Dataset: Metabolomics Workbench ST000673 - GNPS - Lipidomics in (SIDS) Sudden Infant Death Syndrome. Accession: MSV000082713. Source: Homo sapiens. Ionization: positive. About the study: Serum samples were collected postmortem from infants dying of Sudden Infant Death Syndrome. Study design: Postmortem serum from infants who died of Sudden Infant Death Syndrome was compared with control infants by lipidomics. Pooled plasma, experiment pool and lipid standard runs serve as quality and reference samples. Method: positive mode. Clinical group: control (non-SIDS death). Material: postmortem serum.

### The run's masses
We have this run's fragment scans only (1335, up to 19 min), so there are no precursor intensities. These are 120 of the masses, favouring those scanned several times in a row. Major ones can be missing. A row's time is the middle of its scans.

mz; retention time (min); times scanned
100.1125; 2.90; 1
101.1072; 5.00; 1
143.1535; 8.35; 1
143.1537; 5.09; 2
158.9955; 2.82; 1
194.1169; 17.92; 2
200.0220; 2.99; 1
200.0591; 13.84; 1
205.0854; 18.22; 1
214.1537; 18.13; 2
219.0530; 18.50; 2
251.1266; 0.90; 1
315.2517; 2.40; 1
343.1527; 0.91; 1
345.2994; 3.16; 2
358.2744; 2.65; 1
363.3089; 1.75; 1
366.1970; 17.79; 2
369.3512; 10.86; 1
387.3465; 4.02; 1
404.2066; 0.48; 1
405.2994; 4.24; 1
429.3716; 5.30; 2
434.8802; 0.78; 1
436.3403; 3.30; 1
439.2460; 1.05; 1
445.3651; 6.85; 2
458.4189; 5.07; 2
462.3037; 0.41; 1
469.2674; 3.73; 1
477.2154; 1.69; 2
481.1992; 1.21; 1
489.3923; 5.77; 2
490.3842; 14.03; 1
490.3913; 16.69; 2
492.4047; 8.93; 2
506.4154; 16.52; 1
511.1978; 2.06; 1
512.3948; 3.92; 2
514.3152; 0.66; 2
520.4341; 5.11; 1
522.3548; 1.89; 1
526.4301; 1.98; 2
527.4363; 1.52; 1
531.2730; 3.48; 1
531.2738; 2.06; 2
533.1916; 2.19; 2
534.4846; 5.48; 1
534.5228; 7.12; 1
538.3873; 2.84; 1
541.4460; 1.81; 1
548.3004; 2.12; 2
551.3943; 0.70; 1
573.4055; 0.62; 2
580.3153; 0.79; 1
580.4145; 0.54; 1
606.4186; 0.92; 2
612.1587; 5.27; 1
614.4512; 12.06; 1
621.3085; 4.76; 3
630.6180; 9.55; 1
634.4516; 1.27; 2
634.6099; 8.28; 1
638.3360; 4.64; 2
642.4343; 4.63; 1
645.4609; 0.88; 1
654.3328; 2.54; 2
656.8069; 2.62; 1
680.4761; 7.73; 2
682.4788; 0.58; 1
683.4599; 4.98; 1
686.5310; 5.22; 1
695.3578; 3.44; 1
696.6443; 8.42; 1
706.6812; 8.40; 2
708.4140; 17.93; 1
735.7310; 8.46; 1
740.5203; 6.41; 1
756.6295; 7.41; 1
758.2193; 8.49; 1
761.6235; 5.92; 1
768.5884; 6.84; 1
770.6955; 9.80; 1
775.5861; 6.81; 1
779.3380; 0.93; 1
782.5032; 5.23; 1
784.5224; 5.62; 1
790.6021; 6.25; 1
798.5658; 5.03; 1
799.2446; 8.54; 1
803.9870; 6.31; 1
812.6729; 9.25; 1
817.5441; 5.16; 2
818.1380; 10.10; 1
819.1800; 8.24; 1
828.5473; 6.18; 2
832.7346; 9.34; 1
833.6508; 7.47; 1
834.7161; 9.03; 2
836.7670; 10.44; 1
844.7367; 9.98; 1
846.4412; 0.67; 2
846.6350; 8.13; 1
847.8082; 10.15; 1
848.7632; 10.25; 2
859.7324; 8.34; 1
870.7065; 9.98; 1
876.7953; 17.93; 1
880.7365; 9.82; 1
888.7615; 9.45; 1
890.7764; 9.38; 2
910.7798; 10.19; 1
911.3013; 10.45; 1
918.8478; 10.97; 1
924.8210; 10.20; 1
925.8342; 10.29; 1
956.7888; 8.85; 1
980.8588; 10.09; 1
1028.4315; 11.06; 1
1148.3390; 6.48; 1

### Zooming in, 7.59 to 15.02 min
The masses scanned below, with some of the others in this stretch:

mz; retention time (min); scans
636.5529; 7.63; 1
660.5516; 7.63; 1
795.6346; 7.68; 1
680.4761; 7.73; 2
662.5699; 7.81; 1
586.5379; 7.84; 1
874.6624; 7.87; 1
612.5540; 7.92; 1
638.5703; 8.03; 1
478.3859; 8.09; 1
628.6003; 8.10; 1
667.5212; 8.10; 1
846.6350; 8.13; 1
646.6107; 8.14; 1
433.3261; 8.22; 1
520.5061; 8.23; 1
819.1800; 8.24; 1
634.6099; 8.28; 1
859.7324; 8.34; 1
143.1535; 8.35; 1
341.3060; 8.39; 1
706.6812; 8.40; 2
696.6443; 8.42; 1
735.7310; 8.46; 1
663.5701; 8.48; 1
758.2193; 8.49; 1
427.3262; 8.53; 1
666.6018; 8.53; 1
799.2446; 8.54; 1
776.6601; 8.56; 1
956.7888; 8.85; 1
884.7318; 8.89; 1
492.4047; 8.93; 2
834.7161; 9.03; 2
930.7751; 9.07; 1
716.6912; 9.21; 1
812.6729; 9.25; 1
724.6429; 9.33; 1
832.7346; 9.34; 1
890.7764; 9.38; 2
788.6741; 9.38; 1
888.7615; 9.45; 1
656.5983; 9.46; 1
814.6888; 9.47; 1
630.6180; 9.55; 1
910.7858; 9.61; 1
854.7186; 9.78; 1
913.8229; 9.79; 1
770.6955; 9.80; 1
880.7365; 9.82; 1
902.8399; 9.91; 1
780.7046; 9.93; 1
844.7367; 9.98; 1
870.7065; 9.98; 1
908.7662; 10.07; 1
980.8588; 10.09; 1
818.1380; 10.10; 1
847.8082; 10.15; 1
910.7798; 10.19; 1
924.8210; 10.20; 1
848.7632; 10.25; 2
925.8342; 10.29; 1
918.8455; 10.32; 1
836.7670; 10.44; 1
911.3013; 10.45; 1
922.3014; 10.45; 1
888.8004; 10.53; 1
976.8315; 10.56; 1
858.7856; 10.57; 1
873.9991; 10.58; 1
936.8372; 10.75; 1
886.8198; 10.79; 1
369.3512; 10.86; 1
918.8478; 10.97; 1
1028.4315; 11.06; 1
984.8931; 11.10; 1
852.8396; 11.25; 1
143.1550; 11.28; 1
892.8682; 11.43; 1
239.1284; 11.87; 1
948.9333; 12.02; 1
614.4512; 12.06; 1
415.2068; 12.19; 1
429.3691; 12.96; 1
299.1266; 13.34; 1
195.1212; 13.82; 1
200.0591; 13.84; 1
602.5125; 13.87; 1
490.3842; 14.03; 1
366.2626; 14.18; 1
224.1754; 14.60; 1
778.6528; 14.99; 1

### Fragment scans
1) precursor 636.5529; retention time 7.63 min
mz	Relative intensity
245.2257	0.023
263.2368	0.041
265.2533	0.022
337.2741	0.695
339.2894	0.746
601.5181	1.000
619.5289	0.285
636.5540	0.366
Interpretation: Fragments are those of a diacylglycerol. Mass fits DG 18:1_18:2, C39H70O5, as [M+NH4]+. Double-bond positions are not determined.
Assigned peaks:
- 263.2368 = C18H31O+
- 337.2741 = C21H37O3+
- 339.2894 = C21H39O3+
- 601.5181 = C39H69O4+
- 619.5289 = C39H71O5+
- 636.5540 = C39H74NO5+ (precursor)

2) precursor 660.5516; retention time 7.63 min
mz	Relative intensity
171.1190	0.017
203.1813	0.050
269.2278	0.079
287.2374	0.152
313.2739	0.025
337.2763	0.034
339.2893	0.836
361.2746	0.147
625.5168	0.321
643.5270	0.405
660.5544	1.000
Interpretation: DG 18:1_20:4, C41H70O5, [M+NH4]+; diacylglycerol by its class-specific fragments.
Assigned peaks:
- 269.2278 = C20H29+
- 287.2374 = C20H31O+
- 339.2893 = C21H39O3+
- 361.2746 = C23H37O3+
- 625.5168 = C41H69O4+
- 643.5270 = C41H71O5+
- 660.5544 = C41H74NO5+ (precursor)

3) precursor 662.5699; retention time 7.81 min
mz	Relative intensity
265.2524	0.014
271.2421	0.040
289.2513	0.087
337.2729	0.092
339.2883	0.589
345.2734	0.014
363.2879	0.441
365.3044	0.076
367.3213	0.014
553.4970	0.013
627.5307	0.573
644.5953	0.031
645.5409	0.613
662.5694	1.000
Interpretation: DG 18:1_20:3, C41H72O5, [M+NH4]+; diacylglycerol by its class-specific fragments.
Assigned peaks:
- 271.2421 = C20H31+
- 289.2513 = C20H33O+
- 337.2729 = C21H37O3+
- 339.2883 = C21H39O3+
- 363.2879 = C23H39O3+
- 365.3044 = C23H41O3+
- 627.5307 = C41H71O4+
- 662.5694 = C41H76NO5+ (precursor)

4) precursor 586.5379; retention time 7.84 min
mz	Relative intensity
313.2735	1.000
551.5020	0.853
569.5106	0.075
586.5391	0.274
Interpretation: DG 16:0_16:0, C35H68O5, [M+NH4]+; diacylglycerol by its class-specific fragments.
Assigned peaks:
- 313.2735 = C19H37O3+
- 551.5020 = C35H67O4+
- 569.5106 = C35H69O5+
- 586.5391 = C35H72NO5+ (precursor)

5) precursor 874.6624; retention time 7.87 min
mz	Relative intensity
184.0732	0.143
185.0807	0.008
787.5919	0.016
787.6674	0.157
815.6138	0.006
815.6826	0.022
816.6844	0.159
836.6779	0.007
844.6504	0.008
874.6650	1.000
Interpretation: Lipid: PC O-44:7 (C52H92NO7P, [M+H]+). Sum composition; the individual chains are not resolved.
Assigned peaks:
- 184.0732 = C5H15NO4P+
- 185.0807 = C9H13O4+
- 874.6650 = C52H93NO7P+ (precursor)

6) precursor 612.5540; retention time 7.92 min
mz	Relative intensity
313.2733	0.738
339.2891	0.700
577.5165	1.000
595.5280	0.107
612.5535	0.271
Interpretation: The fragments point to diacylglycerol: DG 16:0_18:1, C37H70O5, [M+NH4]+.
Assigned peaks:
- 313.2733 = C19H37O3+
- 339.2891 = C21H39O3+
- 577.5165 = C37H69O4+
- 595.5280 = C37H71O5+
- 612.5535 = C37H74NO5+ (precursor)

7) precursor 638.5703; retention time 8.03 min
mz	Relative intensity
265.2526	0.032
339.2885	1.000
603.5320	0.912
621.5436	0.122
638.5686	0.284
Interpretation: diacylglycerol; DG 18:1_18:1; C39H72O5; [M+NH4]+.
Assigned peaks:
- 339.2885 = C21H39O3+
- 603.5320 = C39H71O4+
- 621.5436 = C39H73O5+
- 638.5686 = C39H76NO5+ (precursor)

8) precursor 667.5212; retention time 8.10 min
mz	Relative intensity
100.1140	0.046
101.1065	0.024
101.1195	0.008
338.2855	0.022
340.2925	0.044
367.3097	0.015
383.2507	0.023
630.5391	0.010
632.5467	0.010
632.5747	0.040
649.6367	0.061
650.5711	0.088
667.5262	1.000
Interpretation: Best ion formula, uncertain: C41H72NaO5+. This ion alone may not settle the call.

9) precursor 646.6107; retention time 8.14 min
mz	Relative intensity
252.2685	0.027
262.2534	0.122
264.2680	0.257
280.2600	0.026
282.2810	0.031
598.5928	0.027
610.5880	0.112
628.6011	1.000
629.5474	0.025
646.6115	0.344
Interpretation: Likely formula C42H79NO3 ([M+H]+, ion C42H80NO3+). Confidence 0.99. Likely class: Sphingolipids.
Assigned peaks:
- 262.2534 = C18H32N+
- 264.2680 = C18H34N+
- 628.6011 = C42H78NO2+
- 646.6115 = C42H80NO3+ (precursor)

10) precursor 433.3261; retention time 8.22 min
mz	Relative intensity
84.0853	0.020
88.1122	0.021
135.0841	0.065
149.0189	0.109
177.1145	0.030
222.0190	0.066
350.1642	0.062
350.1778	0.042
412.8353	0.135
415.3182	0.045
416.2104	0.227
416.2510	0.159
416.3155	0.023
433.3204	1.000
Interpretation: Losses from the precursor: H2O to 415.3182. Small ions: 88.1122 C5H14N+.

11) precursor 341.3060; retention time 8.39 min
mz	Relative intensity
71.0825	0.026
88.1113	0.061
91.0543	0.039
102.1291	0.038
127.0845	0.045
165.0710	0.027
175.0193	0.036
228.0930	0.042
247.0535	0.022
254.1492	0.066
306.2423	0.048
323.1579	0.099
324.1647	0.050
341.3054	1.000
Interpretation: Small ions: 91.0543 C7H7+, 88.1113 C5H14N+. Possible markers: 91.0543 (benzyl or tropylium).

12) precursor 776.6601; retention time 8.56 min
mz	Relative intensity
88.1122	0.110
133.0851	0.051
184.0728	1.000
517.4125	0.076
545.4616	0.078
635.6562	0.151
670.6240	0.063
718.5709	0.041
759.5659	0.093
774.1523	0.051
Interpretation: Best ion formula, uncertain: C43H91N3O6P+. Confidence 0.53.
Assigned peaks:
- 88.1122 = C5H14N+
- 184.0728 = C5H15NO4P+
- 517.4125 = C28H58N2O4P+

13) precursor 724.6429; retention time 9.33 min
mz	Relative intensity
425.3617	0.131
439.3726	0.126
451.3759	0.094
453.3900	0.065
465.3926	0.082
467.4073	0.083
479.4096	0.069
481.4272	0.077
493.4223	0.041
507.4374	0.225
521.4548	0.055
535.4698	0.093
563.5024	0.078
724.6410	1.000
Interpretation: triacylglycerol; TG 41:1; C44H82O6; [M+NH4]+.
Assigned peaks:
- 425.3617 = C26H49O4+
- 451.3759 = C28H51O4+
- 465.3926 = C29H53O4+
- 467.4073 = C29H55O4+
- 479.4096 = C30H55O4+
- 481.4272 = C30H57O4+
- 493.4223 = C31H57O4+
- 521.4548 = C33H61O4+
- 535.4698 = C34H63O4+
- 563.5024 = C36H67O4+
- 724.6410 = C44H86NO6+ (precursor)

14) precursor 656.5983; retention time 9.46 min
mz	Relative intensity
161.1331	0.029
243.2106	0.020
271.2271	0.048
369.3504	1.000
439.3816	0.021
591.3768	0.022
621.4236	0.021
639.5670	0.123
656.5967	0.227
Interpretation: Likely formula C43H74O3 ([M+NH4]+, ion C43H78NO3+). Confidence 0.76. Likely class: Steroids and steroid derivatives.
Assigned peaks:
- 271.2271 = C16H31O3+
- 369.3504 = C27H45+
- 656.5967 = C43H78NO3+ (precursor)

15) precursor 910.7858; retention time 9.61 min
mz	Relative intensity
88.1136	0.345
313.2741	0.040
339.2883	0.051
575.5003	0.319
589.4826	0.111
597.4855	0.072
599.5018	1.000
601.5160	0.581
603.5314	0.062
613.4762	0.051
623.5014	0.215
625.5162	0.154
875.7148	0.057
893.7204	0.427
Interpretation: Best ion formula, uncertain: C58H104NO6+. Confidence 0.78. Likely class: Glycerolipids.
Assigned peaks:
- 339.2883 = C21H39O3+
- 575.5003 = C37H67O4+
- 589.4826 = C37H65O5+
- 597.4855 = C39H65O4+
- 599.5018 = C39H67O4+
- 601.5160 = C39H69O4+
- 603.5314 = C39H71O4+
- 623.5014 = C41H67O4+
- 625.5162 = C41H69O4+

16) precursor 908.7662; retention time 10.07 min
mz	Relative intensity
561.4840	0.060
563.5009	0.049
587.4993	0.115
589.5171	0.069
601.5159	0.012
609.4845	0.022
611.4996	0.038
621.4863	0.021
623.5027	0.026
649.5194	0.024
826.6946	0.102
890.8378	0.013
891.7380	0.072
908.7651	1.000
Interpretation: Composition C58H102NO6+; not identified further. Confidence 0.97. Likely class: Glycerolipids.
Assigned peaks:
- 563.5009 = C36H67O4+
- 589.5171 = C38H69O4+
- 601.5159 = C39H69O4+
- 609.4845 = C40H65O4+
- 611.4996 = C40H67O4+
- 621.4863 = C41H65O4+
- 623.5027 = C41H67O4+
- 649.5194 = C43H69O4+
- 826.6946 = C52H92NO6+
- 891.7380 = C58H99O6+
- 908.7651 = C58H102NO6+ (precursor)

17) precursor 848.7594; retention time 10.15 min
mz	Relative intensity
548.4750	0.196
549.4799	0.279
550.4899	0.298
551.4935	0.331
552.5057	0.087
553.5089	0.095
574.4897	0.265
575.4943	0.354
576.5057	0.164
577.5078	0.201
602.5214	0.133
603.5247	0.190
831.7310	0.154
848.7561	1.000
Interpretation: Composition C53H100NO6+; not identified further. The selected precursor is its M+2 isotope peak.

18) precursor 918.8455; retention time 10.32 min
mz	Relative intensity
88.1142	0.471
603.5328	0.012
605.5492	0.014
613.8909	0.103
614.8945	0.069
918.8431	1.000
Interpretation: Best ion formula, uncertain: C58H112NO6+.

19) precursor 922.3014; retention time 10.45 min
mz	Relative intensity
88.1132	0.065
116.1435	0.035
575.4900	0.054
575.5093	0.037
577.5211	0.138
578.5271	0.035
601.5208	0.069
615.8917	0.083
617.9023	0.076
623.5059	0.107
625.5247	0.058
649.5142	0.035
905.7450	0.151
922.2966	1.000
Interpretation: Small ions: 116.1435 C7H18N+.

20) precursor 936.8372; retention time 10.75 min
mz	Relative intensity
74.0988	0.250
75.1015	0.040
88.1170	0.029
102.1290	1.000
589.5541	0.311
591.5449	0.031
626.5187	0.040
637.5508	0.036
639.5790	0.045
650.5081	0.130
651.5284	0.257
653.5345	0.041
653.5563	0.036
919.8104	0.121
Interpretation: Best ion formula, uncertain: C61H110NO5+. This ion alone may not settle the call.

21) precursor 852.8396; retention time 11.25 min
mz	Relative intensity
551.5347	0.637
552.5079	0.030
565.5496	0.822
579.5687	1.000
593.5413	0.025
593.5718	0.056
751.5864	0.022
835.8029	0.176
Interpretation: Likely formula C54H106O5 ([M+NH4]+, ion C54H110NO5+).

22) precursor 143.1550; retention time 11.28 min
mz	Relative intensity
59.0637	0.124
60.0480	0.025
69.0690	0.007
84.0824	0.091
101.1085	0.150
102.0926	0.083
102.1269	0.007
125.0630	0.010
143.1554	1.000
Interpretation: Losses from the precursor: C3H6 to 101.1085, C3H9N to 84.0824.

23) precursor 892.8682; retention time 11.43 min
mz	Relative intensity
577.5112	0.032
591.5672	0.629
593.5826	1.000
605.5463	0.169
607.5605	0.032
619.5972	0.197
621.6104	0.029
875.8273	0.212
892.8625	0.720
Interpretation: Composition C57H114NO5+; not identified further. A better scan would help confirm this.

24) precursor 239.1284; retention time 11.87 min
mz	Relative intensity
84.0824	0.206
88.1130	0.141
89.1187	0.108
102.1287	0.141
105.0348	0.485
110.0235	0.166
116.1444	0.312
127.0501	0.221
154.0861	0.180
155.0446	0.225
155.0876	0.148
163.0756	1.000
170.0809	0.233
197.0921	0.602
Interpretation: No confident match or formula.

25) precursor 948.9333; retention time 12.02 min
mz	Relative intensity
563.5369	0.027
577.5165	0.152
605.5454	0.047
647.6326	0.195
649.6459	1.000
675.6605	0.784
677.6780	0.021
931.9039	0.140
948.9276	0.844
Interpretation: Best ion formula, uncertain: C61H122NO5+.
Assigned peaks:
- 647.6326 = C43H83O3+
- 649.6459 = C43H85O3+
- 931.9039 = C61H119O5+
- 948.9276 = C61H122NO5+ (precursor)

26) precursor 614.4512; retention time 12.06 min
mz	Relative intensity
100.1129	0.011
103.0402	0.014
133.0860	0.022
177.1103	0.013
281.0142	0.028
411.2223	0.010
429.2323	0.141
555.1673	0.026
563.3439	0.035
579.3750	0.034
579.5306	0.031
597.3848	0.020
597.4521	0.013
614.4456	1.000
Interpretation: Small ions: 133.0860 C6H13O3+, 100.1129 C6H14N+. Possible markers: 133.0860 (polyethylene glycol unit).

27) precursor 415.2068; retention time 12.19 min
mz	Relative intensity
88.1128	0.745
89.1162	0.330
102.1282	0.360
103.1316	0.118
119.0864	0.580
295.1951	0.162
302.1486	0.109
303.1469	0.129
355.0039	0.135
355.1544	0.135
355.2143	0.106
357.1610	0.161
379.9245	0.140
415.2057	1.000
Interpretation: Small ions: 102.1282 C6H16N+, 88.1128 C5H14N+.

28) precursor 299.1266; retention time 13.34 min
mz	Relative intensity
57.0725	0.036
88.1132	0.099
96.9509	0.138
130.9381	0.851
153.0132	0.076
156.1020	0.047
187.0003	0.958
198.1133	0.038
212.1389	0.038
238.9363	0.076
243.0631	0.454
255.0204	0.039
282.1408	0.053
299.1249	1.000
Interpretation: Best ion formula, uncertain: C12H28O2PS2+. A better scan would help confirm this. Confidence 0.70.
Assigned peaks:
- 96.9509 = H2O2PS+
- 130.9381 = H4O2PS2+
- 153.0132 = C4H10O2PS+
- 187.0003 = C4H12O2PS2+
- 243.0631 = C8H20O2PS2+
- 299.1249 = C12H28O2PS2+ (precursor)

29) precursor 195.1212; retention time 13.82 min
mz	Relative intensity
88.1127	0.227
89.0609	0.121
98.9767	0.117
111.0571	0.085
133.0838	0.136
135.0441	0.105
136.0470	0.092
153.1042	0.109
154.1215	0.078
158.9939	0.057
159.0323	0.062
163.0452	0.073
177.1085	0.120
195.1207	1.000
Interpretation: Small ions: 88.1127 C5H14N+.

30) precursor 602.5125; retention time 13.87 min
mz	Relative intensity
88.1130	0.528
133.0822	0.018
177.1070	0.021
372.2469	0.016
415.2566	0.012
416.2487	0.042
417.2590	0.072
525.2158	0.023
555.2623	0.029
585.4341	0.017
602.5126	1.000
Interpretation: Ranked ion formulas (unconfirmed): C38H68NO4+ 0.12. Small ions: 88.1130 C5H14N+.

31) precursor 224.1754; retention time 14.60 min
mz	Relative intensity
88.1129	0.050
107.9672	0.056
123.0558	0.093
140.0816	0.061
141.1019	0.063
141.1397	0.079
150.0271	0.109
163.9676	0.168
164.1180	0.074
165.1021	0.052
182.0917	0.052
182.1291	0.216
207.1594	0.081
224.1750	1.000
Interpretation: Losses from the precursor: C3H6 to 182.1291, C3H9N to 165.1021. Small ions: 164.1180 C9H14N3+, 140.0816 C6H10N3O+, 88.1129 C5H14N+.

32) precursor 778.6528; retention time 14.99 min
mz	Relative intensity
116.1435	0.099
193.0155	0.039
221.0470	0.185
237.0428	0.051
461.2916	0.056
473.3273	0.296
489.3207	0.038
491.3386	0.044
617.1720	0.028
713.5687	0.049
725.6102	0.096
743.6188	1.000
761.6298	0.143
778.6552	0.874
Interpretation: Losses from the precursor: NH3 to 761.6298, H2O + NH3 to 743.6188. Small ions: 116.1435 C7H18N+.

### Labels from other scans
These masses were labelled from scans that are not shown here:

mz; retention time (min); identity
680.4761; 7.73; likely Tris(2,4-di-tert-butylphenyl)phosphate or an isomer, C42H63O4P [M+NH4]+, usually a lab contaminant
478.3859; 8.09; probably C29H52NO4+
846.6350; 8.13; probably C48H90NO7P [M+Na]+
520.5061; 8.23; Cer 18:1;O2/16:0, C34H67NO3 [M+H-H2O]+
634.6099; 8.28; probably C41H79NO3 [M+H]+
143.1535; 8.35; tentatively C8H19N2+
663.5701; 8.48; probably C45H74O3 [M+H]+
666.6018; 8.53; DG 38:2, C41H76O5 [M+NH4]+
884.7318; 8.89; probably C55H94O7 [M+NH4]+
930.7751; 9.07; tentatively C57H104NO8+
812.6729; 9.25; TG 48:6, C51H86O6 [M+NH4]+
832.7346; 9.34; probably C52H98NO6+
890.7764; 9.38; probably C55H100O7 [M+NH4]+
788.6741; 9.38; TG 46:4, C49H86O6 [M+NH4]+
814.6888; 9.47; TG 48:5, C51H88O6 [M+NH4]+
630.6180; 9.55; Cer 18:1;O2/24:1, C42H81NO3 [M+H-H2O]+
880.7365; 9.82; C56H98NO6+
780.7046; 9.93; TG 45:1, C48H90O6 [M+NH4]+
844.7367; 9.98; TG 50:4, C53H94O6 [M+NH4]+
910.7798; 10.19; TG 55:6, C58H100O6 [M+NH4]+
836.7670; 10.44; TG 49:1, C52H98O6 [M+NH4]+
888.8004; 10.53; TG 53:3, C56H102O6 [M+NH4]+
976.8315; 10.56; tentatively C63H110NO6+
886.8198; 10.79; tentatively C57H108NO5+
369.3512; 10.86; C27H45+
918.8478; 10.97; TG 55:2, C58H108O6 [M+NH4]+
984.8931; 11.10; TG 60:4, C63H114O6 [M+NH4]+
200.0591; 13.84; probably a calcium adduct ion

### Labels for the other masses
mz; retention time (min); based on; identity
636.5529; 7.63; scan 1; DG 18:1_18:2, C39H70O5 [M+NH4]+
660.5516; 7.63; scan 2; DG 18:1_20:4, C41H70O5 [M+NH4]+
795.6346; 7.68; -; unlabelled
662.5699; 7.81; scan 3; DG 18:1_20:3, C41H72O5 [M+NH4]+
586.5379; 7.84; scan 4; DG 16:0_16:0, C35H68O5 [M+NH4]+
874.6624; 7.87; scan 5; PC O-44:7, C52H92NO7P [M+H]+
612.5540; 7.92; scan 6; DG 16:0_18:1, C37H70O5 [M+NH4]+
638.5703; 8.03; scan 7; DG 18:1_18:1, C39H72O5 [M+NH4]+
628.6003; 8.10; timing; probably [M+H-H2O]+ of the molecule that gives 646.6107 (C42H79NO3)
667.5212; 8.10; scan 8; tentatively C41H72NaO5+
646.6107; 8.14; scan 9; probably C42H79NO3 [M+H]+
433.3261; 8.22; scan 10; unlabelled
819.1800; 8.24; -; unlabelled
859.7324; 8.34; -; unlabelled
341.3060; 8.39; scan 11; unlabelled
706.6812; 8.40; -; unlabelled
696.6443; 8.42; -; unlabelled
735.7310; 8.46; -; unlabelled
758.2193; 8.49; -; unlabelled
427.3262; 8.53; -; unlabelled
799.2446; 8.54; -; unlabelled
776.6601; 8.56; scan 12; tentatively C43H91N3O6P+
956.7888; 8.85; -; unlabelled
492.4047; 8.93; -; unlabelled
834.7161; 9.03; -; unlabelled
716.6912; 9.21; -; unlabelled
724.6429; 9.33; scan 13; TG 41:1, C44H82O6 [M+NH4]+
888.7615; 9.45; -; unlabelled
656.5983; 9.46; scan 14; probably C43H74O3 [M+NH4]+
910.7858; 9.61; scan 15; tentatively C58H104NO6+
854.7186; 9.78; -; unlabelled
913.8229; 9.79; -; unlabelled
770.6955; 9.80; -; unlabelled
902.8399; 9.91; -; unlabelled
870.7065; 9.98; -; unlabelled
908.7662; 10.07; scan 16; C58H102NO6+
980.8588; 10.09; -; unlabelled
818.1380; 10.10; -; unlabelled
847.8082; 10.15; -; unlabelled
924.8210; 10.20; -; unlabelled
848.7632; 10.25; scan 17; perhaps an isotope peak of C53H100NO6+
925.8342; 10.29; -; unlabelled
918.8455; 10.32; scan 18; tentatively C58H112NO6+
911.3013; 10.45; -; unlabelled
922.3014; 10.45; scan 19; unlabelled
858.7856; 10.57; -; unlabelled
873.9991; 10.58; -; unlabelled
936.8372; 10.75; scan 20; tentatively C61H110NO5+
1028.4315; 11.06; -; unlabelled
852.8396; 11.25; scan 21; probably C54H106O5 [M+NH4]+
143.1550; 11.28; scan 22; unlabelled
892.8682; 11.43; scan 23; probably C57H114NO5+
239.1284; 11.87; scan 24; unlabelled
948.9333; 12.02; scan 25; tentatively C61H122NO5+
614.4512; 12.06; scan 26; unlabelled
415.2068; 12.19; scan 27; unlabelled
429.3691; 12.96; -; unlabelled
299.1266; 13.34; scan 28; tentatively C12H28O2PS2+
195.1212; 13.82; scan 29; unlabelled
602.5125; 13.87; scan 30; unlabelled
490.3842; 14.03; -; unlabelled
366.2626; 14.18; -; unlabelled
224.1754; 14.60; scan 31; unlabelled
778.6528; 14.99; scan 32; unlabelled

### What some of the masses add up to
- At 8.14 min, 2 masses probably come from one molecule, C42H79NO3: 646.6107 [M+H]+ and 628.6003 [M+H-H2O]+.